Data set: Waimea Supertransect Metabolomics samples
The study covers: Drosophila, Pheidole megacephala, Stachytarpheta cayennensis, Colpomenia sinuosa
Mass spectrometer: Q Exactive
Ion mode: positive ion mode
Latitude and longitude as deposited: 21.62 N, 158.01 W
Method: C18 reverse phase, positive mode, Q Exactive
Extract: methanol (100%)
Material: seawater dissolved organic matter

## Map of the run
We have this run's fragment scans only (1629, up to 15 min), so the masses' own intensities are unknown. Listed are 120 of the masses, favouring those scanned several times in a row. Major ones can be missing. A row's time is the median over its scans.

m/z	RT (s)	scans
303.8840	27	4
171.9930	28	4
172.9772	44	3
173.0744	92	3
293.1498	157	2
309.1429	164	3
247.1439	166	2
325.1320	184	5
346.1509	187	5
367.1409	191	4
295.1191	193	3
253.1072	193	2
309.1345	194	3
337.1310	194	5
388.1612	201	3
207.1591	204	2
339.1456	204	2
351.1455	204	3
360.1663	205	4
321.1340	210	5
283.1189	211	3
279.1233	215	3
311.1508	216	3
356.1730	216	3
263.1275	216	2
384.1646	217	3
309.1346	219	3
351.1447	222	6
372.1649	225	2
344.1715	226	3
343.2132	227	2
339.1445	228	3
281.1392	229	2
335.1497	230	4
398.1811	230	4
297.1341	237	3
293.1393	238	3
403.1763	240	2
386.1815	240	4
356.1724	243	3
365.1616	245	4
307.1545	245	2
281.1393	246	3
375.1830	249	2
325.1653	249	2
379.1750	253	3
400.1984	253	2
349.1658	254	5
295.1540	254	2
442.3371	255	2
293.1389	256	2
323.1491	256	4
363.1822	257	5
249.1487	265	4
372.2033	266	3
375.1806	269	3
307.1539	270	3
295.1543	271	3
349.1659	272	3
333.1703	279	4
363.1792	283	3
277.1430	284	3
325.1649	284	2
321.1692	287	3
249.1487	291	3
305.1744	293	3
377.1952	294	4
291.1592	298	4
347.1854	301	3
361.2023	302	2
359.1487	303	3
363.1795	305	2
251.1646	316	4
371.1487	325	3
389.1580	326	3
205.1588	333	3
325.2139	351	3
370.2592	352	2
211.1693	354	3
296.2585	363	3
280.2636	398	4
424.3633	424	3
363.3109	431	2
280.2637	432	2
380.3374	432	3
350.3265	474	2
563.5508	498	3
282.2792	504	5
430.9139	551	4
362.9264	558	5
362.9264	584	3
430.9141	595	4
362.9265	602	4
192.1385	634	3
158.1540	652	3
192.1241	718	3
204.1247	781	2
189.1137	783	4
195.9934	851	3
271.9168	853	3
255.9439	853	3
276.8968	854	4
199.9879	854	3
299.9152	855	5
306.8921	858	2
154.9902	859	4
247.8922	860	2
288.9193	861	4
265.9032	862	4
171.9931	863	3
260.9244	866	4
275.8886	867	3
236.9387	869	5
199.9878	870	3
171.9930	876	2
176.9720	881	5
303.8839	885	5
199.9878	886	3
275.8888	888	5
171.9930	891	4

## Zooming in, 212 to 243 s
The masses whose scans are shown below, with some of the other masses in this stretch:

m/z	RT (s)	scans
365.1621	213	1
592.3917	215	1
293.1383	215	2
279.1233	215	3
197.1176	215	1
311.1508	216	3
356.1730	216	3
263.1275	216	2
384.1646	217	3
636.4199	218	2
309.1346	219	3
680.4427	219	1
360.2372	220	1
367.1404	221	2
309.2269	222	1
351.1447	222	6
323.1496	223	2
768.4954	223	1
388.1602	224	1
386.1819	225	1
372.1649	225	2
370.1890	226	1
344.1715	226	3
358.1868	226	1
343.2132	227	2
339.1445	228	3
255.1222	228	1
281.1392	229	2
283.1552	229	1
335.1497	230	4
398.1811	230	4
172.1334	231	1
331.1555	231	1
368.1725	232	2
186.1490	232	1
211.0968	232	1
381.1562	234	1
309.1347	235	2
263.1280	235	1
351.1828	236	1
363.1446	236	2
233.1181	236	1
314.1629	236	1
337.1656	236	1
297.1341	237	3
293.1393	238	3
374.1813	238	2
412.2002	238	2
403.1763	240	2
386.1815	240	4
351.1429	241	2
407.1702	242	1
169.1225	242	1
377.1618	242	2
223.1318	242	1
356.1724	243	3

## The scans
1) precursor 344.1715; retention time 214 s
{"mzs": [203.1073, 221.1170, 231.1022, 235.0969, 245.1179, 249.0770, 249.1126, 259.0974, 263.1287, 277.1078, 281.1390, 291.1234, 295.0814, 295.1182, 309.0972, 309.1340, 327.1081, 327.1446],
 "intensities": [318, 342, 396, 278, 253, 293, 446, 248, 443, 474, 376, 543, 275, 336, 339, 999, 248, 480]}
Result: C16H26NO7+; most likely C16H22O7 as [M+NH4]+. No structure assigned.
Assigned peaks:
  203.1073 = C13H15O2+
  221.1170 = C13H17O3+
  231.1022 = C14H15O3+
  235.0969 = C13H15O4+
  245.1179 = C15H17O3+
  249.0770 = C13H13O5+
  249.1126 = C14H17O4+
  259.0974 = C15H15O4+
  263.1287 = C15H19O4+
  277.1078 = C15H17O5+
  281.1390 = C15H21O5+ (CH5NO2 lost)
  291.1234 = C16H19O5+ (2 H2O + NH3 lost)
  295.1182 = C15H19O6+
  309.1340 = C16H21O6+ (H2O + NH3 lost)
  327.1446 = C16H23O7+ (NH3 lost)

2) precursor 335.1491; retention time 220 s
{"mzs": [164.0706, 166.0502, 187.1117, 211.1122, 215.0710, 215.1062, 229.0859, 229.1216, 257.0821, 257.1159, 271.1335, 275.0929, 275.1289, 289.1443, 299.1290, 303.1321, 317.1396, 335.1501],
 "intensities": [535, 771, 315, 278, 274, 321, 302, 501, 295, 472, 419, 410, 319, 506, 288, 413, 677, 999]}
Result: Composition C18H23O6+; not identified further.
Assigned peaks:
  187.1117 = C13H15O+
  211.1122 = C15H15O+
  215.0710 = C13H11O3+
  229.0859 = C14H13O3+
  257.0821 = C15H13O4+
  271.1335 = C17H19O3+ (CH2O2 + H2O lost)
  275.0929 = C15H15O5+ (C3H8O lost)
  275.1289 = C16H19O4+ (C2H4O2 lost)
  289.1443 = C17H21O4+ (CH2O2 lost)
  299.1290 = C18H19O4+ (2 H2O lost)
  317.1396 = C18H21O5+ (H2O lost)
  335.1501 = precursor

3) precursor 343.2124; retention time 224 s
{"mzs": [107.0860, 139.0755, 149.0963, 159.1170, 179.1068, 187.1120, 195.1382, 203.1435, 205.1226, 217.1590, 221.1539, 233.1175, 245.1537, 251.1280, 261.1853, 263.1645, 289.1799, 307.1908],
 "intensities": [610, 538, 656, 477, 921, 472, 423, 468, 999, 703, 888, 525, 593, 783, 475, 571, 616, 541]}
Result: C18H31O6+; most likely C18H30O6 as [M+H]+. No structure assigned.
Assigned peaks:
  107.0860 = C8H11+
  139.0755 = C8H11O2+
  149.0963 = C10H13O+
  159.1170 = C12H15+
  179.1068 = C11H15O2+
  187.1120 = C13H15O+
  195.1382 = C12H19O2+
  217.1590 = C15H21O+
  221.1539 = C14H21O2+
  245.1537 = C16H21O2+
  261.1853 = C17H25O2+
  263.1645 = C16H23O3+
  289.1799 = C18H25O3+ (3 H2O lost)
  307.1908 = C18H27O4+ (2 H2O lost)

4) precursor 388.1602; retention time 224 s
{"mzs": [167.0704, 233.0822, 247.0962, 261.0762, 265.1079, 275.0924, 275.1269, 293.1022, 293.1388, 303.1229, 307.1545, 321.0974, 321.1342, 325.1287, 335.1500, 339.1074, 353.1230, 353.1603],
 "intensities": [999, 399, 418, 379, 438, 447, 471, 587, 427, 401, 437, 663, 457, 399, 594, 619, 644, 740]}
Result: C17H26NO9+; most likely C17H22O9 as [M+NH4]+. No structure assigned. This scan alone may not settle the call.
Assigned peaks:
  167.0704 = C9H11O3+
  247.0962 = C14H15O4+
  261.0762 = C14H13O5+
  265.1079 = C14H17O5+
  275.0924 = C15H15O5+
  293.1022 = C15H17O6+
  293.1388 = C16H21O5+ (CH5NO4 lost)
  321.0974 = C16H17O7+
  325.1287 = C16H21O7+ (CH5NO2 lost)
  339.1074 = C16H19O8+
  353.1230 = C17H21O8+ (H2O + NH3 lost)

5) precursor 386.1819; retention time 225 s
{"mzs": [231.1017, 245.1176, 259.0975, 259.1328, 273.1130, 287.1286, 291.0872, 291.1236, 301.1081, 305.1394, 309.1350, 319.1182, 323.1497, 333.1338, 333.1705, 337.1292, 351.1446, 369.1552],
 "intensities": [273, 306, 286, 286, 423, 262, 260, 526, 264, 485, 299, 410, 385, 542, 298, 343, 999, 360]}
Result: C18H28NO8+; most likely C18H24O8 as [M+NH4]+. No structure assigned.
Assigned peaks:
  245.1176 = C15H17O3+
  259.0975 = C15H15O4+
  259.1328 = C16H19O3+
  273.1130 = C16H17O4+
  287.1286 = C17H19O4+
  291.0872 = C15H15O6+
  291.1236 = C16H19O5+
  301.1081 = C17H17O5+
  305.1394 = C17H21O5+
  309.1350 = C16H21O6+ (C2H7NO2 lost)
  319.1182 = C17H19O6+
  323.1497 = C17H23O6+ (CH5NO2 lost)
  333.1338 = C18H21O6+ (2 H2O + NH3 lost)
  337.1292 = C17H21O7+
  351.1446 = C18H23O7+ (H2O + NH3 lost)
  369.1552 = C18H25O8+ (NH3 lost)

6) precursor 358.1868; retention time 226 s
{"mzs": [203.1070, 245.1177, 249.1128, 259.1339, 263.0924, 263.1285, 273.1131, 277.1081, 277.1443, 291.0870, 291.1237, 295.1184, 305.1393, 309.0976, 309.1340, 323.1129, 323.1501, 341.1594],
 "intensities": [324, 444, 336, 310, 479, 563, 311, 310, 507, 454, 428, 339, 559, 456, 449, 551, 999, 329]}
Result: C17H28NO7+; most likely C17H24O7 as [M+NH4]+. No structure assigned.
Assigned peaks:
  245.1177 = C15H17O3+
  249.1128 = C14H17O4+
  259.1339 = C16H19O3+
  263.0924 = C14H15O5+
  263.1285 = C15H19O4+
  273.1131 = C16H17O4+
  277.1081 = C15H17O5+
  277.1443 = C16H21O4+
  291.1237 = C16H19O5+
  295.1184 = C15H19O6+
  305.1393 = C17H21O5+ (2 H2O + NH3 lost)
  309.1340 = C16H21O6+
  323.1501 = C17H23O6+ (H2O + NH3 lost)
  341.1594 = C17H25O7+ (NH3 lost)

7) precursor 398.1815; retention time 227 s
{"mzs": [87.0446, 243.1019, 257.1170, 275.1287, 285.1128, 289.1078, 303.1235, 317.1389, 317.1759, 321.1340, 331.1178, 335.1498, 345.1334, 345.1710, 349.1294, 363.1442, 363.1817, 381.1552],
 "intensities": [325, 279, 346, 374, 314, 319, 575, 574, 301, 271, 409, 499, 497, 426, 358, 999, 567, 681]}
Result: C19H28NO8+; most likely C19H24O8 as [M+NH4]+. No structure assigned.
Assigned peaks:
  87.0446 = C4H7O2+
  257.1170 = C16H17O3+
  275.1287 = C16H19O4+
  285.1128 = C17H17O4+
  289.1078 = C16H17O5+
  303.1235 = C17H19O5+
  317.1389 = C18H21O5+
  321.1340 = C17H21O6+ (C2H7NO2 lost)
  331.1178 = C18H19O6+
  335.1498 = C18H23O6+ (CH5NO2 lost)
  345.1334 = C19H21O6+ (2 H2O + NH3 lost)
  349.1294 = C18H21O7+
  363.1442 = C19H23O7+ (H2O + NH3 lost)
  381.1552 = C19H25O8+ (NH3 lost)

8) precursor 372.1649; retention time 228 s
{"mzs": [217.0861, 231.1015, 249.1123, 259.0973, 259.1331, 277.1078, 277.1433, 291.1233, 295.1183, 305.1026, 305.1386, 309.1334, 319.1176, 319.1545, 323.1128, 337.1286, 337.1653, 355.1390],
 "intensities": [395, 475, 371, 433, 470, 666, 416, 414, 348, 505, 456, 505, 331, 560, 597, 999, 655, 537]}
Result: C17H26NO8+; most likely C17H22O8 as [M+NH4]+. No structure assigned.
Assigned peaks:
  231.1015 = C14H15O3+
  249.1123 = C14H17O4+
  259.0973 = C15H15O4+
  259.1331 = C16H19O3+
  277.1078 = C15H17O5+
  277.1433 = C16H21O4+ (CH5NO4 lost)
  291.1233 = C16H19O5+
  295.1183 = C15H19O6+ (C2H7NO2 lost)
  305.1026 = C16H17O6+
  309.1334 = C16H21O6+ (CH5NO2 lost)
  319.1176 = C17H19O6+ (2 H2O + NH3 lost)
  323.1128 = C16H19O7+
  337.1286 = C17H21O7+ (H2O + NH3 lost)
  355.1390 = C17H23O8+ (NH3 lost)

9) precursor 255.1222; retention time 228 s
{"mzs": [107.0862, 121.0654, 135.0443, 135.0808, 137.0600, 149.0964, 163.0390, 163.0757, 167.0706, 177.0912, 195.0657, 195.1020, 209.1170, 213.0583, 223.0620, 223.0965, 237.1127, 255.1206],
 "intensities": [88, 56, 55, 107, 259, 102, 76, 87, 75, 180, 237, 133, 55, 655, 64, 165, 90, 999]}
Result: Losses from the precursor: H2O to 237.1127, CH4O to 223.0965, C2H4O2 to 195.1020. Small ions: 135.0808 C9H11O+, 121.0654 C8H9O+, 107.0862 C8H11+.

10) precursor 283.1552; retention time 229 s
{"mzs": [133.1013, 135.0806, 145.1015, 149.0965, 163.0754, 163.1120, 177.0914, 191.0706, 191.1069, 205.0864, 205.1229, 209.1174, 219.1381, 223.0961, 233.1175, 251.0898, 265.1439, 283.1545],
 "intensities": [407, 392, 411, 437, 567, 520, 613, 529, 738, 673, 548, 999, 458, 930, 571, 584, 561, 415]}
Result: C15H23O5+; most likely C15H22O5 as [M+H]+. No structure assigned.
Assigned peaks:
  133.1013 = C10H13+
  135.0806 = C9H11O+
  145.1015 = C11H13+
  149.0965 = C10H13O+
  163.0754 = C10H11O2+
  163.1120 = C11H15O+
  177.0914 = C11H13O2+
  191.1069 = C12H15O2+ (C3H8O3 lost)
  205.0864 = C12H13O3+
  205.1229 = C13H17O2+ (C2H6O3 lost)
  209.1174 = C12H17O3+ (C3H6O2 lost)
  219.1381 = C14H19O2+ (CH2O2 + H2O lost)
  233.1175 = C14H17O3+
  265.1439 = C15H21O4+ (H2O lost)
  283.1545 = precursor

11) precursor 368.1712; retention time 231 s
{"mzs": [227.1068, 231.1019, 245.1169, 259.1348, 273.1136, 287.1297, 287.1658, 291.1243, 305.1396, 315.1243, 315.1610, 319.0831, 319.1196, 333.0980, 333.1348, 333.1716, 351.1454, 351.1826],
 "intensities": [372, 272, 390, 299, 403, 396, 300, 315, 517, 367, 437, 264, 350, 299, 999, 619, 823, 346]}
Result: Likely calcium adduct ion: CaC14H32O8+.

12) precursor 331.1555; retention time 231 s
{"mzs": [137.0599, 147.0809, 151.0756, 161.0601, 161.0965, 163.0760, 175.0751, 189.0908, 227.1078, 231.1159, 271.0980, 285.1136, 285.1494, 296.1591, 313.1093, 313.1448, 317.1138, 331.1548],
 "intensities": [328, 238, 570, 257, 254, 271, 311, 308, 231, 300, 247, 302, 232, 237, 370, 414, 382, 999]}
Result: Best ion formula, uncertain: C19H23O5+. This scan alone may not settle the call.
Assigned peaks:
  137.0599 = C8H9O2+
  147.0809 = C10H11O+
  151.0756 = C9H11O2+
  161.0601 = C10H9O2+
  161.0965 = C11H13O+
  163.0760 = C10H11O2+
  175.0751 = C11H11O2+
  189.0908 = C12H13O2+
  227.1078 = C15H15O2+
  271.0980 = C16H15O4+ (C3H8O lost)
  285.1136 = C17H17O4+ (C2H6O lost)
  285.1494 = C18H21O3+ (CH2O2 lost)
  313.1448 = C19H21O4+ (H2O lost)
  331.1548 = precursor

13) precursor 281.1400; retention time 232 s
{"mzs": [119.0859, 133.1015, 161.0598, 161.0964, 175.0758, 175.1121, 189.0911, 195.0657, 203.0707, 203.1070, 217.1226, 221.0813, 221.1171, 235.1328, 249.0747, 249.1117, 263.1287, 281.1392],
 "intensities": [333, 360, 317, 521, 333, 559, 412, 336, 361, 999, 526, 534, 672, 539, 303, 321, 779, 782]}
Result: Composition C15H21O5+; not identified further.
Assigned peaks:
  119.0859 = C9H11+
  133.1015 = C10H13+
  161.0598 = C10H9O2+
  161.0964 = C11H13O+
  175.0758 = C11H11O2+
  175.1121 = C12H15O+
  189.0911 = C12H13O2+ (C3H8O3 lost)
  195.0657 = C10H11O4+ (C5H10O lost)
  203.0707 = C12H11O3+
  203.1070 = C13H15O2+ (C2H6O3 lost)
  217.1226 = C14H17O2+ (CH2O2 + H2O lost)
  221.0813 = C12H13O4+ (C3H8O lost)
  221.1171 = C13H17O3+ (C2H4O2 lost)
  235.1328 = C14H19O3+ (CH2O2 lost)
  249.1117 = C14H17O4+ (CH4O lost)
  263.1287 = C15H19O4+ (H2O lost)
  281.1392 = precursor

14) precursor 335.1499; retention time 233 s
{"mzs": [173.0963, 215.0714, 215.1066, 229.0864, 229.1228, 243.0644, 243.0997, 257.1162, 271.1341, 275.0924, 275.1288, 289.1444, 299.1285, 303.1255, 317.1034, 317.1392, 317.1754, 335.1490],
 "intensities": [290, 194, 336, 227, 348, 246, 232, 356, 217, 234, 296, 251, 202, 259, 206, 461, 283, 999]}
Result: Composition C18H23O6+; not identified further.
Assigned peaks:
  173.0963 = C12H13O+
  215.0714 = C13H11O3+
  215.1066 = C14H15O2+
  229.0864 = C14H13O3+
  229.1228 = C15H17O2+
  271.1341 = C17H19O3+ (CH2O2 + H2O lost)
  275.0924 = C15H15O5+ (C3H8O lost)
  275.1288 = C16H19O4+ (C2H4O2 lost)
  289.1444 = C17H21O4+ (CH2O2 lost)
  299.1285 = C18H19O4+ (2 H2O lost)
  317.1392 = C18H21O5+ (H2O lost)
  335.1490 = precursor

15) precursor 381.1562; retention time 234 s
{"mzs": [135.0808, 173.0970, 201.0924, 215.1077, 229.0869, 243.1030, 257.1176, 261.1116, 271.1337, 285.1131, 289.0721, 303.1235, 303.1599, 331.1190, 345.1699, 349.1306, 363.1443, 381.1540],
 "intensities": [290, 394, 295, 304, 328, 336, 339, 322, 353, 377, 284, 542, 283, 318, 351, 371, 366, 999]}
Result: C19H25O8+; most likely C19H24O8 as [M+H]+. No structure assigned.
Assigned peaks:
  135.0808 = C9H11O+
  173.0970 = C12H13O+
  201.0924 = C13H13O2+
  215.1077 = C14H15O2+
  229.0869 = C14H13O3+
  243.1030 = C15H15O3+
  257.1176 = C16H17O3+
  271.1337 = C17H19O3+
  285.1131 = C17H17O4+
  303.1235 = C17H19O5+ (C2H6O3 lost)
  303.1599 = C18H23O4+ (CH2O4 lost)
  331.1190 = C18H19O6+
  349.1306 = C18H21O7+ (CH4O lost)
  363.1443 = C19H23O7+ (H2O lost)
  381.1540 = precursor

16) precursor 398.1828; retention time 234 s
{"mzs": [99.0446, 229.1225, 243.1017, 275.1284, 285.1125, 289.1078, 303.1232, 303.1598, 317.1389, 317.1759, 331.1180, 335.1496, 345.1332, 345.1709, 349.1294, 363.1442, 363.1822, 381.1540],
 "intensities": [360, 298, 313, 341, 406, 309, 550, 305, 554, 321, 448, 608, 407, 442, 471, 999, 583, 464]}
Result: C19H28NO8+; most likely C19H24O8 as [M+NH4]+. No structure assigned.
Assigned peaks:
  99.0446 = C5H7O2+
  229.1225 = C15H17O2+
  275.1284 = C16H19O4+
  285.1125 = C17H17O4+
  289.1078 = C16H17O5+
  303.1232 = C17H19O5+
  303.1598 = C18H23O4+ (CH5NO4 lost)
  317.1389 = C18H21O5+
  331.1180 = C18H19O6+
  335.1496 = C18H23O6+ (CH5NO2 lost)
  345.1332 = C19H21O6+ (2 H2O + NH3 lost)
  349.1294 = C18H21O7+
  363.1442 = C19H23O7+ (H2O + NH3 lost)
  381.1540 = C19H25O8+ (NH3 lost)

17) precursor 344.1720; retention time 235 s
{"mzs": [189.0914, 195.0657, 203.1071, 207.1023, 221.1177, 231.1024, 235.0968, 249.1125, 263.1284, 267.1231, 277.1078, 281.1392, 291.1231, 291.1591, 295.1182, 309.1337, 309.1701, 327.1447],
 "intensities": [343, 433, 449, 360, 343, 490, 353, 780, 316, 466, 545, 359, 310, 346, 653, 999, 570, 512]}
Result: C16H26NO7+; most likely C16H22O7 as [M+NH4]+. No structure assigned.
Assigned peaks:
  189.0914 = C12H13O2+
  195.0657 = C10H11O4+
  203.1071 = C13H15O2+
  207.1023 = C12H15O3+
  221.1177 = C13H17O3+
  231.1024 = C14H15O3+
  235.0968 = C13H15O4+
  249.1125 = C14H17O4+
  263.1284 = C15H19O4+
  267.1231 = C14H19O5+ (C2H7NO2 lost)
  277.1078 = C15H17O5+
  281.1392 = C15H21O5+ (CH5NO2 lost)
  291.1231 = C16H19O5+ (2 H2O + NH3 lost)
  295.1182 = C15H19O6+
  309.1337 = C16H21O6+ (H2O + NH3 lost)
  327.1447 = C16H23O7+ (NH3 lost)

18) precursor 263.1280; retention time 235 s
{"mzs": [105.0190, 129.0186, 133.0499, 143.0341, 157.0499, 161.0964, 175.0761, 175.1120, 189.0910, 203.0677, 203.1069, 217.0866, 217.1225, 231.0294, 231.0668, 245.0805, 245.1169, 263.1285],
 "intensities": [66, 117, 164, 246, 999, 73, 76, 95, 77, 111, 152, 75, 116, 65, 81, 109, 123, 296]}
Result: Composition C15H19O4+; not identified further.
Assigned peaks:
  105.0190 = C3H5O4+
  129.0186 = C5H5O4+
  133.0499 = C5H9O4+
  143.0341 = C6H7O4+
  157.0499 = C7H9O4+
  161.0964 = C11H13O+
  175.0761 = C11H11O2+ (C4H8O2 lost)
  175.1120 = C12H15O+ (C3H4O3 lost)
  189.0910 = C12H13O2+ (C3H6O2 lost)
  203.1069 = C13H15O2+ (C2H4O2 lost)
  217.0866 = C13H13O3+ (C2H6O lost)
  217.1225 = C14H17O2+ (CH2O2 lost)
  245.1169 = C15H17O3+ (H2O lost)
  263.1285 = precursor

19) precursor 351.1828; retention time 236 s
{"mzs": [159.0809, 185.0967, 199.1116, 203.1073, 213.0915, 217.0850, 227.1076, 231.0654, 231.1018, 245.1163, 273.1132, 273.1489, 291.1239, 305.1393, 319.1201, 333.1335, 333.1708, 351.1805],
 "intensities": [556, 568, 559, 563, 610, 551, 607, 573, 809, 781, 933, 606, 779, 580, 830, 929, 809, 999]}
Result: Best ion formula, uncertain: C19H27O6+.
Assigned peaks:
  159.0809 = C11H11O+
  185.0967 = C13H13O+
  199.1116 = C14H15O+
  203.1073 = C13H15O2+
  231.1018 = C14H15O3+
  273.1132 = C16H17O4+
  273.1489 = C17H21O3+ (C2H6O3 lost)
  291.1239 = C16H19O5+ (C3H8O lost)
  305.1393 = C17H21O5+ (C2H6O lost)
  333.1708 = C19H25O5+ (H2O lost)
  351.1805 = precursor

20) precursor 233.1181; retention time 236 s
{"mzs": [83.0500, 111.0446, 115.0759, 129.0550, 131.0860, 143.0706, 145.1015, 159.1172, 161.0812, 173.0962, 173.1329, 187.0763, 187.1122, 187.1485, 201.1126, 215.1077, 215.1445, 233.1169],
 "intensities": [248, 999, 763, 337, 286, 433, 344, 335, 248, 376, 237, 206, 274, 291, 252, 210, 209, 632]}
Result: Best ion formula, uncertain: C14H17O3+. May be an in-source fragment.
Assigned peaks:
  83.0500 = C5H7O+
  111.0446 = C6H7O2+
  115.0759 = C6H11O2+
  129.0550 = C6H9O3+
  131.0860 = C10H11+
  143.0706 = C7H11O3+ (C7H6 lost)
  145.1015 = C11H13+ (C3H4O3 lost)
  159.1172 = C12H15+ (C2H2O3 lost)
  173.0962 = C12H13O+ (C2H4O2 lost)
  187.0763 = C12H11O2+ (C2H6O lost)
  187.1122 = C13H15O+ (CH2O2 lost)
  215.1077 = C14H15O2+ (H2O lost)
  233.1169 = precursor

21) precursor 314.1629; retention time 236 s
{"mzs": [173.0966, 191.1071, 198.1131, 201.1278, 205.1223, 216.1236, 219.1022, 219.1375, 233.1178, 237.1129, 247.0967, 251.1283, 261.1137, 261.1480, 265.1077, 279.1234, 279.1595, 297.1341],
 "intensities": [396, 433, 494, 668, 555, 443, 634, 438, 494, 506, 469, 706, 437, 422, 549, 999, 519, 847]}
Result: Not annotated.

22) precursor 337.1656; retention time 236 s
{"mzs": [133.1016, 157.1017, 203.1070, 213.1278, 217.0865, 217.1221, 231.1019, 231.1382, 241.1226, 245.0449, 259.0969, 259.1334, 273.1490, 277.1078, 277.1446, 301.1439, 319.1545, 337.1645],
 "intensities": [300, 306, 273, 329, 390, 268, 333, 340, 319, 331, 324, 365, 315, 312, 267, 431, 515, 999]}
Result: Composition C18H25O6+; not identified further.
Assigned peaks:
  133.1016 = C10H13+
  157.1017 = C12H13+
  203.1070 = C13H15O2+
  213.1278 = C15H17O+
  217.0865 = C13H13O3+
  217.1221 = C14H17O2+
  231.1019 = C14H15O3+
  231.1382 = C15H19O2+
  241.1226 = C16H17O2+
  259.0969 = C15H15O4+
  259.1334 = C16H19O3+ (C2H6O3 lost)
  273.1490 = C17H21O3+ (CH2O2 + H2O lost)
  277.1078 = C15H17O5+ (C3H8O lost)
  277.1446 = C16H21O4+ (C2H4O2 lost)
  301.1439 = C18H21O4+ (2 H2O lost)
  319.1545 = C18H23O5+ (H2O lost)
  337.1645 = precursor

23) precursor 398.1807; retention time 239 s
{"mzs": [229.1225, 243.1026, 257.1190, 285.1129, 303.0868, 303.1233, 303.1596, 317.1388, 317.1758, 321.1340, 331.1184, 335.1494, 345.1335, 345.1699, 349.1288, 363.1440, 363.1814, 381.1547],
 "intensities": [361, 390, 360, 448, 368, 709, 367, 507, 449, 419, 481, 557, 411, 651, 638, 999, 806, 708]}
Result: C19H28NO8+; most likely C19H24O8 as [M+NH4]+. No structure assigned.
Assigned peaks:
  229.1225 = C15H17O2+
  257.1190 = C16H17O3+
  285.1129 = C17H17O4+
  303.0868 = C16H15O6+
  303.1233 = C17H19O5+
  303.1596 = C18H23O4+ (CH5NO4 lost)
  317.1388 = C18H21O5+
  321.1340 = C17H21O6+ (C2H7NO2 lost)
  331.1184 = C18H19O6+
  335.1494 = C18H23O6+ (CH5NO2 lost)
  345.1335 = C19H21O6+ (2 H2O + NH3 lost)
  349.1288 = C18H21O7+
  363.1440 = C19H23O7+ (H2O + NH3 lost)
  381.1547 = C19H25O8+ (NH3 lost)

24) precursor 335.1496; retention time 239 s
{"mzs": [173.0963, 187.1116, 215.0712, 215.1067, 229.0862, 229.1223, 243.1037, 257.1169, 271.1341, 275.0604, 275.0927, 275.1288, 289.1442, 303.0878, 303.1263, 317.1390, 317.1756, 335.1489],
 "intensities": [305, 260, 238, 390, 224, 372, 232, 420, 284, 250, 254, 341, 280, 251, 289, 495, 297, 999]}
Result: Composition C18H23O6+; not identified further.
Assigned peaks:
  173.0963 = C12H13O+
  187.1116 = C13H15O+
  215.0712 = C13H11O3+
  215.1067 = C14H15O2+
  229.0862 = C14H13O3+
  229.1223 = C15H17O2+
  257.1169 = C16H17O3+ (C2H6O3 lost)
  271.1341 = C17H19O3+ (CH2O2 + H2O lost)
  275.0927 = C15H15O5+ (C3H8O lost)
  275.1288 = C16H19O4+ (C2H4O2 lost)
  289.1442 = C17H21O4+ (CH2O2 lost)
  317.1390 = C18H21O5+ (H2O lost)
  335.1489 = precursor

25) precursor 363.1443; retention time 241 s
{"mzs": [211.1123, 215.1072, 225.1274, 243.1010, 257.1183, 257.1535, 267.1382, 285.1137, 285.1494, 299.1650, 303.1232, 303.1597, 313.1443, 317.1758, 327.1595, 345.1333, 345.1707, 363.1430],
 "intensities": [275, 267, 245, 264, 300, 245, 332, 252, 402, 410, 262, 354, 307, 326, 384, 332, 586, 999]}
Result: Comes out with scan 15, and together they fit one molecule, C19H24O8, as [M+H]+ there and [M+H-H2O]+ here. The ion is then C19H23O7+.
Assigned peaks:
  211.1123 = C15H15O+
  215.1072 = C14H15O2+
  225.1274 = C16H17O+
  257.1183 = C16H17O3+
  257.1535 = C17H21O2+
  267.1382 = C18H19O2+ (CH4O5 lost)
  285.1137 = C17H17O4+ (C2H6O3 lost)
  285.1494 = C18H21O3+ (CH2O4 lost)
  303.1232 = C17H19O5+ (C2H4O2 lost)
  345.1333 = C19H21O6+ (H2O lost)
  363.1430 = precursor
Ranked candidates for C19H22O7 [M+H]+:
  Nagilactone C, CC(C)c1oc(=O)cc2c1C(O)C1OC(=O)C3(C)C(O)C4OC4C2(C)C13, p=31%
  COC(=O)CC1OC(=O)C=C2C3(C)CCCC4(C)C(=O)OC(C43)C3OC213, p=11%
  CC1C(=O)OC2CC34C5OC(=O)C3(OC3OC(=O)C(C)C34C(C)C5C)C21, p=6%
  CC(CO)C1OC(=O)C=C2C3(C)CC4OC4C4(C)C(=O)OC(C34)C3OC213, p=6%
  Inumakilactone, CC(C)C1OC(=O)C=C2C3(C)C4OC4C(O)C4(C)C(=O)OC(C43)C3OC213, p=4%
  other, p=42%

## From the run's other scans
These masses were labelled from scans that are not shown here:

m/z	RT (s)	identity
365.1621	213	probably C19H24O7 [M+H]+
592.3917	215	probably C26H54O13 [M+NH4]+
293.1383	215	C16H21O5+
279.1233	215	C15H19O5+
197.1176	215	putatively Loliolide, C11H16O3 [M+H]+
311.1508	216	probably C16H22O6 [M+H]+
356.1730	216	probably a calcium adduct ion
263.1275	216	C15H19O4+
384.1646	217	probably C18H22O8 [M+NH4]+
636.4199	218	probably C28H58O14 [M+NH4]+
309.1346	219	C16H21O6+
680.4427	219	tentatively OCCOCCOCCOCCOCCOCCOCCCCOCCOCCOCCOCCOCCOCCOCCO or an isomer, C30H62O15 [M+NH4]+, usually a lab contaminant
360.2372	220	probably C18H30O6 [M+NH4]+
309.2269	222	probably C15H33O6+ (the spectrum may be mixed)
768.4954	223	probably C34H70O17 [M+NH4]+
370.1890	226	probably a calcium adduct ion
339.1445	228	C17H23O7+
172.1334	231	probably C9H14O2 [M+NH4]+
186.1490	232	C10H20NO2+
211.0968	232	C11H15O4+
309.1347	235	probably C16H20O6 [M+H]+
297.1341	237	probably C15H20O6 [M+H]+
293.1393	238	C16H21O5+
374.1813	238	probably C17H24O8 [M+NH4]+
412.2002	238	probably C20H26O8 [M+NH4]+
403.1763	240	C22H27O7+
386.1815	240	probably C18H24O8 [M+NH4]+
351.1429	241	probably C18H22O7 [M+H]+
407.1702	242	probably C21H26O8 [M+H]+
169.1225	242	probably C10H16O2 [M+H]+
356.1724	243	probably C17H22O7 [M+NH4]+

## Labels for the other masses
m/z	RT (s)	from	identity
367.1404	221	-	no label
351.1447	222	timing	probably [M+H-H2O]+ of the molecule that gives 386.1819 (C18H24O8)
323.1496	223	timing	probably [M+H-H2O]+ of the molecule that gives 358.1868 (C17H24O7)
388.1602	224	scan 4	probably C17H22O9 [M+NH4]+
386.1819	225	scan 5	probably C18H24O8 [M+NH4]+
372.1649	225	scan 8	probably C17H22O8 [M+NH4]+
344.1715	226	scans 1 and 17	probably C16H22O7 [M+NH4]+
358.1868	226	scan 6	probably C17H24O7 [M+NH4]+
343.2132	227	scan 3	probably C18H30O6 [M+H]+
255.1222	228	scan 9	no label
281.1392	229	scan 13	C15H21O5+
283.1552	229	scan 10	probably C15H22O5 [M+H]+
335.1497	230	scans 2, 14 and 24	C18H23O6+
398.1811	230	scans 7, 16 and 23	probably C19H24O8 [M+NH4]+
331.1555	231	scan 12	tentatively C19H23O5+
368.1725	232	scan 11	probably a calcium adduct ion
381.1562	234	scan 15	probably C19H24O8 [M+H]+
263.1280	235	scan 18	C15H19O4+
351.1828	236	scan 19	tentatively C19H27O6+
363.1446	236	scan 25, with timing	probably [M+H-H2O]+ of the molecule that gives 381.1562 (C19H24O8)
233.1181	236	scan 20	tentatively C14H17O3+
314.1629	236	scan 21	no label
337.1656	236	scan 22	C18H25O6+
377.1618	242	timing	probably [M+H-H2O]+ of the molecule that gives 412.2002 (C20H26O8)
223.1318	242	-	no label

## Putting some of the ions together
- At 225 s, 2 masses probably come from one molecule, C18H24O8: 386.1819 [M+NH4]+ and 351.1447 [M+H-H2O]+.
- At 226 s, 2 masses probably come from one molecule, C17H24O7: 358.1868 [M+NH4]+ and 323.1496 [M+H-H2O]+.
- At 234 s, 2 masses probably come from one molecule, C19H24O8: 381.1562 [M+H]+ and 363.1446 [M+H-H2O]+.
- At 238 s, 2 masses probably come from one molecule, C20H26O8: 412.2002 [M+NH4]+ and 377.1618 [M+H-H2O]+.